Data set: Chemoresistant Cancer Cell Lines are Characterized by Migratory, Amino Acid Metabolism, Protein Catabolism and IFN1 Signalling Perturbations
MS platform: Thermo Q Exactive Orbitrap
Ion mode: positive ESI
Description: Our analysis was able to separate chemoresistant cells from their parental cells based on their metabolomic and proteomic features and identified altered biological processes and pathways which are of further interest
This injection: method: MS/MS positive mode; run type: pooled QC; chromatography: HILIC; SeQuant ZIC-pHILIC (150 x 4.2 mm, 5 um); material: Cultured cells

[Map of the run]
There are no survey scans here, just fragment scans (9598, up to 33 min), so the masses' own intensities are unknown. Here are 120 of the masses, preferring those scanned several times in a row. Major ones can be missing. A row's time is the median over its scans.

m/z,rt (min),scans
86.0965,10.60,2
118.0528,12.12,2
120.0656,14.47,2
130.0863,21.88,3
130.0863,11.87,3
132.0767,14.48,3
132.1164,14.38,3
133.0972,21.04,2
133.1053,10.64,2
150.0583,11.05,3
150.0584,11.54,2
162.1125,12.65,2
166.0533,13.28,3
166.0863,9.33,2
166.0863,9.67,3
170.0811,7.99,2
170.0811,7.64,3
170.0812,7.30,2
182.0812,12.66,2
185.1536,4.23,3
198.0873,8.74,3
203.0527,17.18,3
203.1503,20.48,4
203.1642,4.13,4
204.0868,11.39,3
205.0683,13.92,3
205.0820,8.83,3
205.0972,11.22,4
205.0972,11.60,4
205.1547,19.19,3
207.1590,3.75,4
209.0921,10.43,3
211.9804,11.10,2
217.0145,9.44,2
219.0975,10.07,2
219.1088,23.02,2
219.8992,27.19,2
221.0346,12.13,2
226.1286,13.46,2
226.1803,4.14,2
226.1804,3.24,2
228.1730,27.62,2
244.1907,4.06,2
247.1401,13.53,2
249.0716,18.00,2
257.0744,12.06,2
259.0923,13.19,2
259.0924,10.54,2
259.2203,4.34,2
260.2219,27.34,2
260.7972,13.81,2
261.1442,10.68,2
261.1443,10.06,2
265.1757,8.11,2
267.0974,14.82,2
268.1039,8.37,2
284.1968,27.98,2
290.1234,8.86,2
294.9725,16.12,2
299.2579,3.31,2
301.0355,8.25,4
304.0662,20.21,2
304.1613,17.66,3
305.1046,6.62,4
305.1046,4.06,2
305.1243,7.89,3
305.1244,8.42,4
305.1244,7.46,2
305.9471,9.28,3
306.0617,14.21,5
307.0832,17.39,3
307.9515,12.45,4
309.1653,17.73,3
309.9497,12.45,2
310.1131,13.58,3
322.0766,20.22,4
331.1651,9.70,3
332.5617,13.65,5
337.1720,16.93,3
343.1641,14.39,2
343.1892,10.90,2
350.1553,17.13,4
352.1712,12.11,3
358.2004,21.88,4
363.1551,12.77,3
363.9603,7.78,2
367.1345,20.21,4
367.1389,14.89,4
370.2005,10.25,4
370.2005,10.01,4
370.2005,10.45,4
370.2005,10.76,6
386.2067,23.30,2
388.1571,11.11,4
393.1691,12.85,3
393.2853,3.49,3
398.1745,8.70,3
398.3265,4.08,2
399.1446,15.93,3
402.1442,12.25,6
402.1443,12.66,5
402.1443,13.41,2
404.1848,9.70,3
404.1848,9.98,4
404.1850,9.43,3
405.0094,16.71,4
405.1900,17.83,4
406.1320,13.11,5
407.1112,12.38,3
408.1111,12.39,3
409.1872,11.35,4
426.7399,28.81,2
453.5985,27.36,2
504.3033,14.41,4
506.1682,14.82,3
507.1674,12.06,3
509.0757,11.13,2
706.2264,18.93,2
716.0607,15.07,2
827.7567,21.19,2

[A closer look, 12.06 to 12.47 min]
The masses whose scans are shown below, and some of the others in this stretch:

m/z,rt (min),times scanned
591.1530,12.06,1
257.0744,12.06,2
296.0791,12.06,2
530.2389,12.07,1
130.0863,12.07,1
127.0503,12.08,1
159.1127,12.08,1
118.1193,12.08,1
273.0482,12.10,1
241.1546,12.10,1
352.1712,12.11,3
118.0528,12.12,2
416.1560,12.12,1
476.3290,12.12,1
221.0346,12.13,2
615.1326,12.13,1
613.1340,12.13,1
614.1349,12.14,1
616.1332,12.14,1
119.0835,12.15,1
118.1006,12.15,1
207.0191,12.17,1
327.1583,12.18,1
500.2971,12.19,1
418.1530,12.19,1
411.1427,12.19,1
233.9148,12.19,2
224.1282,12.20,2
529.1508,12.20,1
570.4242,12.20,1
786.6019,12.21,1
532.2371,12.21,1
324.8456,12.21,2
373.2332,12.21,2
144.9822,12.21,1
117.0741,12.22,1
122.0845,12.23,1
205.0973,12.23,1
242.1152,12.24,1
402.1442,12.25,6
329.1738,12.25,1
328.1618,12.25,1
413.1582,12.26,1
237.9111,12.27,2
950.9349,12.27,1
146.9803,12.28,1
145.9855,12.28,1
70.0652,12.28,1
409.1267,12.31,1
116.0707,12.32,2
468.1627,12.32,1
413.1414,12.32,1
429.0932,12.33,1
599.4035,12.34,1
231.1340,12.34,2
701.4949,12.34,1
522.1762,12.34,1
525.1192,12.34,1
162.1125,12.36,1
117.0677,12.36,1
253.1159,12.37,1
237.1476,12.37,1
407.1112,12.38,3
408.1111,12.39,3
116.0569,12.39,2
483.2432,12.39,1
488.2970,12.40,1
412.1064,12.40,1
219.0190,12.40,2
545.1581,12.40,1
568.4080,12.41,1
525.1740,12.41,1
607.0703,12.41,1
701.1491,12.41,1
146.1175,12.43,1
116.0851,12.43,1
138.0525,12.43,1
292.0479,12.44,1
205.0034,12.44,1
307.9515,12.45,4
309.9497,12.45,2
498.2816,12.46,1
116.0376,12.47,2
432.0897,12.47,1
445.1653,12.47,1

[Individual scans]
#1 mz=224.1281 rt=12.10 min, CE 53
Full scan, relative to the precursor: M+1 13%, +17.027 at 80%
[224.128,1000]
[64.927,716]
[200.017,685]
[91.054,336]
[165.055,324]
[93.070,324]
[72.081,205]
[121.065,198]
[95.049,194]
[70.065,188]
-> Ion formula probably C12H18NO3+. This ion alone may not settle the call. (p = 0.77).
Peak formulas, by exact mass:
  224.128 precursor
  165.055 C9H9O3+ (C3H9N lost)
  121.065 C8H9O+
  95.049 C6H7O+
  93.070 C7H9+
  91.054 C7H7+
  72.081 C4H10N+
  70.065 C4H8N+

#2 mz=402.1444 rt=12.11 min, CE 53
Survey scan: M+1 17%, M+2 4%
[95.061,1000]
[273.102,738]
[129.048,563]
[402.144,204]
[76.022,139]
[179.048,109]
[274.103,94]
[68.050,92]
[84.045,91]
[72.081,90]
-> C15H24N5O6S+; most likely C15H23N5O6S as [M+H]+. No structure assigned. (p = 0.95). Likely class: Carboxylic acids and derivatives.
Peak formulas, by exact mass:
  402.144 precursor
  273.102 C10H17N4O3S+
  129.048 C5H9N2S+
  95.061 C5H7N2+
  84.045 C4H6NO+
  76.022 C2H6NS+
  72.081 C4H10N+
  68.050 C4H6N+
Ranked candidates for C15H23N5O6S [M+H]+:
  Cc1[nH]cnc1CSCC(NC(=O)CCC(N)C(=O)O)C(=O)NCC(=O)O (in silico): 0.11
  none of these: 0.89

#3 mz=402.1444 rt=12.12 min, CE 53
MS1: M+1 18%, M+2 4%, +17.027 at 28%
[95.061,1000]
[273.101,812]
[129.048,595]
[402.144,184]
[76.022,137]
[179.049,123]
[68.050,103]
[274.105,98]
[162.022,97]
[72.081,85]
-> C15H24N5O6S+; most likely C15H23N5O6S as [M+H]+. No structure assigned. (p = 0.95).
Peak formulas, by exact mass:
  402.144 precursor
  273.101 C10H17N4O3S+
  162.022 C5H8NO3S+
  129.048 C5H9N2S+
  95.061 C5H7N2+
  76.022 C2H6NS+
  72.081 C4H10N+
  68.050 C4H6N+
Ranked candidates for C15H23N5O6S [M+H]+:
  Cc1[nH]cnc1CSCC(NC(=O)CCC(N)C(=O)O)C(=O)NCC(=O)O (in silico): 0.11
  none of these: 0.89

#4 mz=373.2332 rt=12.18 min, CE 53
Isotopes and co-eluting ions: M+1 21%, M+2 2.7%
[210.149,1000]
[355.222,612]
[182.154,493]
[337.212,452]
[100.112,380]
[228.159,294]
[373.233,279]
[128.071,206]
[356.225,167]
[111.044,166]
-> The ion is C18H33N2O6+. (p = 0.98).
Peak formulas, by exact mass:
  373.233 precursor
  355.222 C18H31N2O5+ (H2O lost)
  337.212 C18H29N2O4+ (2 H2O lost)
  228.159 C12H22NO3+
  210.149 C12H20NO2+
  182.154 C11H20NO+
  128.071 C6H10NO2+
  111.044 C6H7O2+
  100.112 C6H14N+

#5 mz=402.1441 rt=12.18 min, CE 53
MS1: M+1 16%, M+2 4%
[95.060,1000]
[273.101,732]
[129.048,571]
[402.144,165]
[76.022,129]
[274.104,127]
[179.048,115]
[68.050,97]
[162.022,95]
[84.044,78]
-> C15H24N5O6S+; most likely C15H23N5O6S as [M+H]+. No structure assigned. (p = 0.95).
Peak formulas, by exact mass:
  402.144 precursor
  273.101 C10H17N4O3S+
  162.022 C5H8NO3S+
  129.048 C5H9N2S+
  95.060 C5H7N2+
  84.044 C4H6NO+
  76.022 C2H6NS+
  68.050 C4H6N+
Ranked candidates for C15H23N5O6S [M+H]+:
  Cc1[nH]cnc1CSCC(NC(=O)CCC(N)C(=O)O)C(=O)NCC(=O)O (in silico): 0.11
  none of these: 0.89

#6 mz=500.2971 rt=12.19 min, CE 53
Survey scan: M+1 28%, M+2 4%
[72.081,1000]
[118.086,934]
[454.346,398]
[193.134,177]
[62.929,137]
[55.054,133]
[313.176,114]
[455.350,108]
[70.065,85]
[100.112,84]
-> By mass alone: 118.086 C5H12NO2+, 100.112 C6H14N+, 72.081 C4H10N+, 70.065 C4H8N+, 55.054 C4H7+.

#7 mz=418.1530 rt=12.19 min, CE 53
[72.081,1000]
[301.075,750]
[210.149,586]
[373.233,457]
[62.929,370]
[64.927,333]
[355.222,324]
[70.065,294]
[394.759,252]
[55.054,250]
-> Ranked ion formulas (unconfirmed): C21H25ClN3O4+, score 0.25. By mass alone: 72.081 C4H10N+, 70.065 C4H8N+, 55.054 C4H7+. Often a marker: 70.065 (proline immonium); isomers are possible. The spectrum may be mixed.

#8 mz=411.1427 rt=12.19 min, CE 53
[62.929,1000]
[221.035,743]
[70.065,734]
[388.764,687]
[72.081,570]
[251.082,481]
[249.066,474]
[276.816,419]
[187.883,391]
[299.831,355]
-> By mass alone: 72.081 C4H10N+, 70.065 C4H8N+. Often a marker: 70.065 (proline immonium); isomers are possible. The spectrum may be mixed.

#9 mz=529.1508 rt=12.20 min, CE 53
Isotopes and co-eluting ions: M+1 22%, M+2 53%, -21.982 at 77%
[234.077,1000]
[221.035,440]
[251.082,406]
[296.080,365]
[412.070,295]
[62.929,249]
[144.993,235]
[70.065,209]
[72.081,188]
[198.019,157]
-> By mass alone: 72.081 C4H10N+, 70.065 C4H8N+. Often a marker: 70.065 (proline immonium); isomers are possible.

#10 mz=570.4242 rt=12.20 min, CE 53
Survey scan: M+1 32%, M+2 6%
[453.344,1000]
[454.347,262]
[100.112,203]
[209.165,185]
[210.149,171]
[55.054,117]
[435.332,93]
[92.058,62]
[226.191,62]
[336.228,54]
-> By mass alone: 100.112 C6H14N+, 55.054 C4H7+.

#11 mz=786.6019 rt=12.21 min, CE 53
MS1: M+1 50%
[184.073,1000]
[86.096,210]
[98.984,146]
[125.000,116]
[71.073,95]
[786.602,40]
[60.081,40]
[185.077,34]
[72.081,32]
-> Level 3: PC 36:2 | C44H84NO8P | [M+H]+.
Peak formulas, by exact mass:
  786.602 precursor
  184.073 C5H15NO4P+
  125.000 C2H6O4P+
  98.984 H4O4P+
  86.096 C5H12N+
  60.081 C3H10N+

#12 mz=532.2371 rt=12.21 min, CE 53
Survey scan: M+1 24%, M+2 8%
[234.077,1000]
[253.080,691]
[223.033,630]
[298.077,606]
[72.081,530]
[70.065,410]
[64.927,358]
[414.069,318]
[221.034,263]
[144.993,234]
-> By mass alone: 72.081 C4H10N+, 70.065 C4H8N+. Often a marker: 70.065 (proline immonium); isomers are possible.

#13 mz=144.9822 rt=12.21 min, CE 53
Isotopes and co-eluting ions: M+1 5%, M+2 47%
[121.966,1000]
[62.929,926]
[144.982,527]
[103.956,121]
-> Likely inorganic or metal-containing ion. (p = 0.80)

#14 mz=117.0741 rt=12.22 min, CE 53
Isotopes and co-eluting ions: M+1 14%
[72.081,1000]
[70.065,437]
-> Tentatively Proline, O=C(O)C1CCCN1 (C5H9NO2, [M+H]+). What was isolated is the M+1 isotope of that ion. (p = 0.57)

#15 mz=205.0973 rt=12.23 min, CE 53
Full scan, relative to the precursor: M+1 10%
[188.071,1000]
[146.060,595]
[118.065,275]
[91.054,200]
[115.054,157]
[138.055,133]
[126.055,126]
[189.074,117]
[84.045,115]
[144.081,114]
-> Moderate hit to Tryptophan, NC(Cc1c[nH]c2ccccc12)C(=O)O; C11H12N2O2 as [M+H]+. The formula is firmer than the structure.
Peak formulas, by exact mass:
  188.071 C11H10NO2+ (NH3 lost)
  146.060 C9H8NO+ (C2H5NO lost)
  144.081 C10H10N+ (CH3NO2 lost)
  118.065 C8H8N+ (C3H5NO2 lost)
  115.054 C9H7+ (C2H6N2O2 lost)
  91.054 C7H7+

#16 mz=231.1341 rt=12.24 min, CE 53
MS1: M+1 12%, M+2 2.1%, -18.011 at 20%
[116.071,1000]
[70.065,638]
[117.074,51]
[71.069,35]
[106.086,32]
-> The ion is C10H19N2O4+. (p = 1.00).
Peak formulas, by exact mass:
  116.071 C5H10NO2+
  70.065 C4H8N+

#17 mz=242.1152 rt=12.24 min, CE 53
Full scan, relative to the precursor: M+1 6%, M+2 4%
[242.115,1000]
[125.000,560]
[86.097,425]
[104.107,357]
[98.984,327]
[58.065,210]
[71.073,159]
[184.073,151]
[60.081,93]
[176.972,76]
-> The ion is C8H21NO5P+. (p = 0.97).
Peak formulas, by exact mass:
  242.115 precursor
  184.073 C5H15NO4P+ (C3H6O lost)
  125.000 C2H6O4P+
  104.107 C5H14NO+
  98.984 H4O4P+
  86.097 C5H12N+
  60.081 C3H10N+
  58.065 C3H8N+

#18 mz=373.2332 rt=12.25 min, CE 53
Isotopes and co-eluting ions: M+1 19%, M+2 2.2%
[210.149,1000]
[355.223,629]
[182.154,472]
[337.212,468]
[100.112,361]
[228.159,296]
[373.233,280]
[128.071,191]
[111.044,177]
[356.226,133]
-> The ion is C18H33N2O6+. (p = 0.98).
Peak formulas, by exact mass:
  373.233 precursor
  355.223 C18H31N2O5+ (H2O lost)
  337.212 C18H29N2O4+ (2 H2O lost)
  228.159 C12H22NO3+
  210.149 C12H20NO2+
  182.154 C11H20NO+
  128.071 C6H10NO2+
  111.044 C6H7O2+
  100.112 C6H14N+

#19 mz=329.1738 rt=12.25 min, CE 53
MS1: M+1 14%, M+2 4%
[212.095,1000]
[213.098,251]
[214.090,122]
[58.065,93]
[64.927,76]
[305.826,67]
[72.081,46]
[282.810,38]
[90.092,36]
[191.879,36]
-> Ranked ion formulas (unconfirmed): C14H26N4O3P+, score 0.27. By mass alone: 58.065 C3H8N+.

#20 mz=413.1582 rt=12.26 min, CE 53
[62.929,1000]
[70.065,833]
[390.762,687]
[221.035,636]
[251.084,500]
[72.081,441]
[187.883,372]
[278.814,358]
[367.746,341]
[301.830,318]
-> By mass alone: 72.081 C4H10N+, 70.065 C4H8N+. Often a marker: 70.065 (proline immonium); isomers are possible. The spectrum may be mixed.

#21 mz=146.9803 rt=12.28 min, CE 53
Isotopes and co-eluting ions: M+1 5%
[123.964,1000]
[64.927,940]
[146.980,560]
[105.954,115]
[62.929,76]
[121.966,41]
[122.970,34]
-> Likely inorganic or metal-containing ion. (p = 0.80)

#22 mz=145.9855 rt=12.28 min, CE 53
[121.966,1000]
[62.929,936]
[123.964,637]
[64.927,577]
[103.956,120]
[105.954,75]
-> Likely inorganic or metal-containing ion. (p = 0.80)

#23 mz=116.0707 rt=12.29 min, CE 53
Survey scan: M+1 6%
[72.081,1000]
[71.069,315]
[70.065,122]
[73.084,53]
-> The ion is C5H10NO2+. May be an in-source fragment. (p = 1.00).
Peak formulas, by exact mass:
  72.081 C4H10N+ (CO2 lost)
  70.065 C4H8N+ (CH2O2 lost)

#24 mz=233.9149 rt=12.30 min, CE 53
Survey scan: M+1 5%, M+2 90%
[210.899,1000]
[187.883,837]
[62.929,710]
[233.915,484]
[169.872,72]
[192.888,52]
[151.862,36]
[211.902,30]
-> Likely inorganic or metal-containing ion. (p = 0.80)

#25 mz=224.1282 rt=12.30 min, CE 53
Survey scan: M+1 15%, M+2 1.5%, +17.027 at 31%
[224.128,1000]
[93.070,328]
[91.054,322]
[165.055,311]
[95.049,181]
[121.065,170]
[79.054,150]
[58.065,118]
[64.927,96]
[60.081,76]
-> The ion is C12H18NO3+. (p = 1.00).
Peak formulas, by exact mass:
  224.128 precursor
  165.055 C9H9O3+ (C3H9N lost)
  121.065 C8H9O+
  95.049 C6H7O+
  93.070 C7H9+
  91.054 C7H7+
  79.054 C6H7+
  60.081 C3H10N+
  58.065 C3H8N+
Ranked candidates for C12H18NO3 [M]+:
  tyrosine betaine, C[N+](C)(C)C(Cc1ccc(O)cc1)C(=O)O: 0.10
  C[N+](C)(C)CC(OC(=O)O)c1ccccc1 (in silico): 0.05
  none of these: 0.85

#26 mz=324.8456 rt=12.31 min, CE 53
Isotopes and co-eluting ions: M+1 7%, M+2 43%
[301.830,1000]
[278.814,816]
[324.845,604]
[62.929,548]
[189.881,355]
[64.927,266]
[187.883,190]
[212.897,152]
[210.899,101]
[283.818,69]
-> Likely inorganic or metal-containing ion. (p = 0.80)

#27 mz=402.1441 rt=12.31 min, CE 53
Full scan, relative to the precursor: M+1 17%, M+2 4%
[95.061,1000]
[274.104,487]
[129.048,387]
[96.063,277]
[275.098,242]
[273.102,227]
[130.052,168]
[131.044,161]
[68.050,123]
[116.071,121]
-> C15H24N5O6S+; most likely C15H23N5O6S as [M+H]+. No structure assigned. (p = 0.91).
Peak formulas, by exact mass:
  274.104 C10H16N3O6+
  273.102 C10H17N4O3S+
  129.048 C5H9N2S+
  116.071 C5H10NO2+
  95.061 C5H7N2+
  68.050 C4H6N+
Ranked candidates for C15H23N5O6S [M+H]+:
  Cc1[nH]cnc1CSCC(NC(=O)CCC(N)C(=O)O)C(=O)NCC(=O)O (in silico): 0.11
  none of these: 0.89

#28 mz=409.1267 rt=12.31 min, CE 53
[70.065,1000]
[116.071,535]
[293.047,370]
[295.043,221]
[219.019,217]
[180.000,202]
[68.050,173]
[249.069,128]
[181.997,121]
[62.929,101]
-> By mass alone: 116.071 C5H10NO2+, 70.065 C4H8N+, 68.050 C4H6N+. Often a marker: 70.065 (proline immonium); isomers are possible.

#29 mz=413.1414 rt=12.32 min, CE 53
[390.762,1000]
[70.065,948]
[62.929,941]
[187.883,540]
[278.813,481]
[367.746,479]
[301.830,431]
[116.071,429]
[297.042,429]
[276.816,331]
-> By mass alone: 116.071 C5H10NO2+, 70.065 C4H8N+. Often a marker: 70.065 (proline immonium); isomers are possible. The spectrum may be mixed.

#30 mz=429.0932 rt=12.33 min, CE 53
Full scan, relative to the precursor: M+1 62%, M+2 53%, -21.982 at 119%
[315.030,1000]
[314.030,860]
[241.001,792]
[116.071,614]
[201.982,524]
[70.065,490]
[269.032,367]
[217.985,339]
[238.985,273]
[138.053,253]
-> By mass alone: 116.071 C5H10NO2+, 70.065 C4H8N+. Often a marker: 70.065 (proline immonium); isomers are possible.

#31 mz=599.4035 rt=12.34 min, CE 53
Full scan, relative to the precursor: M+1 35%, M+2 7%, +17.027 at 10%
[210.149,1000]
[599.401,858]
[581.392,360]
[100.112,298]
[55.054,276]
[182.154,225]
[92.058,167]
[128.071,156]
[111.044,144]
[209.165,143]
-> Ranked ion formulas (unconfirmed): C33H56N2NaO6+, score 0.08. By mass alone: 128.071 C6H10NO2+, 111.044 C6H7O2+, 100.112 C6H14N+, 55.054 C4H7+.

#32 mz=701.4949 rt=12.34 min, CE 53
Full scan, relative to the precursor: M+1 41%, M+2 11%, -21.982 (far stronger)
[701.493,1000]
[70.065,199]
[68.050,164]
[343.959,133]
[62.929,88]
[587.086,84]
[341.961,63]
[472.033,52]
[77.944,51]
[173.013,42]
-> By mass alone: 70.065 C4H8N+, 68.050 C4H6N+. Often a marker: 70.065 (proline immonium); isomers are possible.

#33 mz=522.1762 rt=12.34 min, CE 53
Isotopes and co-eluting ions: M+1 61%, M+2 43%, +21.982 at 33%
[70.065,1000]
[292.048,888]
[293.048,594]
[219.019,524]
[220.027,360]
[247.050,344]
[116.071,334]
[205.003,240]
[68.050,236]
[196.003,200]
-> By mass alone: 116.071 C5H10NO2+, 70.065 C4H8N+, 68.050 C4H6N+. Often a marker: 70.065 (proline immonium); isomers are possible.

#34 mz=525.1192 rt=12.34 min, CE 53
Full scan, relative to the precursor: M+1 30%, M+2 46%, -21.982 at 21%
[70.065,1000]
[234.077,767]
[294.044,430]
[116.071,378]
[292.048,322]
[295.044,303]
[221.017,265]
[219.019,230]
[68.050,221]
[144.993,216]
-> By mass alone: 116.071 C5H10NO2+, 70.065 C4H8N+, 68.050 C4H6N+. Often a marker: 70.065 (proline immonium); isomers are possible.

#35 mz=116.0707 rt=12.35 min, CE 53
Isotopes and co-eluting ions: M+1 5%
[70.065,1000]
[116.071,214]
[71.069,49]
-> Best structure, with high confidence: Proline, O=C(O)C1CCCN1 (C5H9NO2, [M+H]+). (p = 0.92).
Peak formulas, by exact mass:
  116.071 precursor
  70.065 C4H8N+ pyrrolinium (proline/pyrrolidine immonium)
Ranked candidates for C5H9NO2 [M+H]+:
  Proline, O=C(O)C1CCCN1: 0.92
  none of these: 0.08

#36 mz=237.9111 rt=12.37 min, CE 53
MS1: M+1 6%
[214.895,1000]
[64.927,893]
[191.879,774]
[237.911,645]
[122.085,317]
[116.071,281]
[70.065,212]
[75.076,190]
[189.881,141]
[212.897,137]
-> Likely inorganic or metal-containing ion. (p = 0.80)

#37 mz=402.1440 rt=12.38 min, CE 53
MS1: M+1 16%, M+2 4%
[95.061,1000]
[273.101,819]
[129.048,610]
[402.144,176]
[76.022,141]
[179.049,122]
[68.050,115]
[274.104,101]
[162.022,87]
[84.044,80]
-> C15H24N5O6S+; most likely C15H23N5O6S as [M+H]+. No structure assigned. (p = 0.95).
Peak formulas, by exact mass:
  402.144 precursor
  273.101 C10H17N4O3S+
  162.022 C5H8NO3S+
  129.048 C5H9N2S+
  95.061 C5H7N2+
  84.044 C4H6NO+
  76.022 C2H6NS+
  68.050 C4H6N+
Ranked candidates for C15H23N5O6S [M+H]+:
  Cc1[nH]cnc1CSCC(NC(=O)CCC(N)C(=O)O)C(=O)NCC(=O)O (in silico): 0.11
  none of these: 0.89

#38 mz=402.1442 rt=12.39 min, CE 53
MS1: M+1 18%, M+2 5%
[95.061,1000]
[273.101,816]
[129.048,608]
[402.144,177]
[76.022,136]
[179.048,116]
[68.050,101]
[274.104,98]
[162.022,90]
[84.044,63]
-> C15H24N5O6S+; most likely C15H23N5O6S as [M+H]+. No structure assigned. (p = 0.95).
Peak formulas, by exact mass:
  402.144 precursor
  273.101 C10H17N4O3S+
  179.048 C5H11N2O3S+
  162.022 C5H8NO3S+
  129.048 C5H9N2S+
  95.061 C5H7N2+
  84.044 C4H6NO+
  76.022 C2H6NS+
  68.050 C4H6N+
Ranked candidates for C15H23N5O6S [M+H]+:
  Cc1[nH]cnc1CSCC(NC(=O)CCC(N)C(=O)O)C(=O)NCC(=O)O (in silico): 0.11
  none of these: 0.89

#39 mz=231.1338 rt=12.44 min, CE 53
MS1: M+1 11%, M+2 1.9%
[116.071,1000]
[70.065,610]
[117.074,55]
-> The ion is C10H19N2O4+. (p = 1.00).
Peak formulas, by exact mass:
  116.071 C5H10NO2+
  70.065 C4H8N+

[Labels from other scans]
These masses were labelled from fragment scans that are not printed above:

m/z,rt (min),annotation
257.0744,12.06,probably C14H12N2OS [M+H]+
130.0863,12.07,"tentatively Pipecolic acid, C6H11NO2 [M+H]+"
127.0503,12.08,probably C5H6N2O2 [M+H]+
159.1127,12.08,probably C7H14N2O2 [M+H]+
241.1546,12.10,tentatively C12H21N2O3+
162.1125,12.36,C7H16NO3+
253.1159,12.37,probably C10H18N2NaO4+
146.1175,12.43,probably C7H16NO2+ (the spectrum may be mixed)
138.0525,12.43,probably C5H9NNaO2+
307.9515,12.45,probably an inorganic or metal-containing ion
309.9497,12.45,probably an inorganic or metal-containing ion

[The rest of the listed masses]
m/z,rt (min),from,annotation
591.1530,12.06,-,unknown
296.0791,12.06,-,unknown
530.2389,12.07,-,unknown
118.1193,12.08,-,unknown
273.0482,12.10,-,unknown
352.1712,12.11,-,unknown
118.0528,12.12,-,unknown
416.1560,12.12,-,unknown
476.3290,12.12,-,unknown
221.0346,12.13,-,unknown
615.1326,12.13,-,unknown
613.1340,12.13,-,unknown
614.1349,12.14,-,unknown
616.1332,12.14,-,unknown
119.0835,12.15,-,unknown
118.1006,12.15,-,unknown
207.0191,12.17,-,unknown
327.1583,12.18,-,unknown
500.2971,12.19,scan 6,unknown
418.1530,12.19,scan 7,unknown
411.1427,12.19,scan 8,unknown
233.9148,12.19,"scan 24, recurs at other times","probably an inorganic or metal-containing ion (perhaps background, or a peak's tail)"
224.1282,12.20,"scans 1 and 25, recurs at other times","tentatively C12H18NO3+ (perhaps background, or a peak's tail)"
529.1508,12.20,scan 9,unknown
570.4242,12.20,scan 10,unknown
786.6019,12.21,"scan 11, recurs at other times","PC 36:2, C44H84NO8P [M+H]+ (perhaps background, or a peak's tail)"
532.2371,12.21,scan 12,unknown
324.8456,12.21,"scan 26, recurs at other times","probably an inorganic or metal-containing ion (perhaps background, or a peak's tail)"
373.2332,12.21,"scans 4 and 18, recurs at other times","C18H33N2O6+ (perhaps background, or a peak's tail)"
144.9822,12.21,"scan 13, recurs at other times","probably an inorganic or metal-containing ion (perhaps background, or a peak's tail)"
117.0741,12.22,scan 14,perhaps an isotope peak of C5H10NO2+
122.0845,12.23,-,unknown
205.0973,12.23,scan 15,"tentatively Tryptophan or an isomer, C11H12N2O2 [M+H]+"
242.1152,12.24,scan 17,C8H21NO5P+
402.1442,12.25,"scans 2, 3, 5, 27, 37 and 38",probably C15H23N5O6S [M+H]+
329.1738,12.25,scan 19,unknown
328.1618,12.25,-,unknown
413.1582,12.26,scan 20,unknown
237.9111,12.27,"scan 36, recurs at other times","probably an inorganic or metal-containing ion (perhaps background, or a peak's tail)"
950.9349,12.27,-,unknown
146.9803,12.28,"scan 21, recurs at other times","probably an inorganic or metal-containing ion (perhaps background, or a peak's tail)"
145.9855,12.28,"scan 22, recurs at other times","probably an inorganic or metal-containing ion (perhaps background, or a peak's tail)"
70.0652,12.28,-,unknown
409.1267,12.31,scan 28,unknown
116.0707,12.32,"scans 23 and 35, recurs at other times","Proline, C5H9NO2 [M+H]+ (perhaps background, or a peak's tail)"
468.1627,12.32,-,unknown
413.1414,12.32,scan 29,unknown
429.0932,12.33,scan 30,unknown
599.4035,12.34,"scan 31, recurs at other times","unknown (perhaps background, or a peak's tail)"
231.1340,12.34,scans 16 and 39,C10H19N2O4+
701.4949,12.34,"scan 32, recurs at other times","unknown (perhaps background, or a peak's tail)"
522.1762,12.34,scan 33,unknown
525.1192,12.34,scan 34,unknown
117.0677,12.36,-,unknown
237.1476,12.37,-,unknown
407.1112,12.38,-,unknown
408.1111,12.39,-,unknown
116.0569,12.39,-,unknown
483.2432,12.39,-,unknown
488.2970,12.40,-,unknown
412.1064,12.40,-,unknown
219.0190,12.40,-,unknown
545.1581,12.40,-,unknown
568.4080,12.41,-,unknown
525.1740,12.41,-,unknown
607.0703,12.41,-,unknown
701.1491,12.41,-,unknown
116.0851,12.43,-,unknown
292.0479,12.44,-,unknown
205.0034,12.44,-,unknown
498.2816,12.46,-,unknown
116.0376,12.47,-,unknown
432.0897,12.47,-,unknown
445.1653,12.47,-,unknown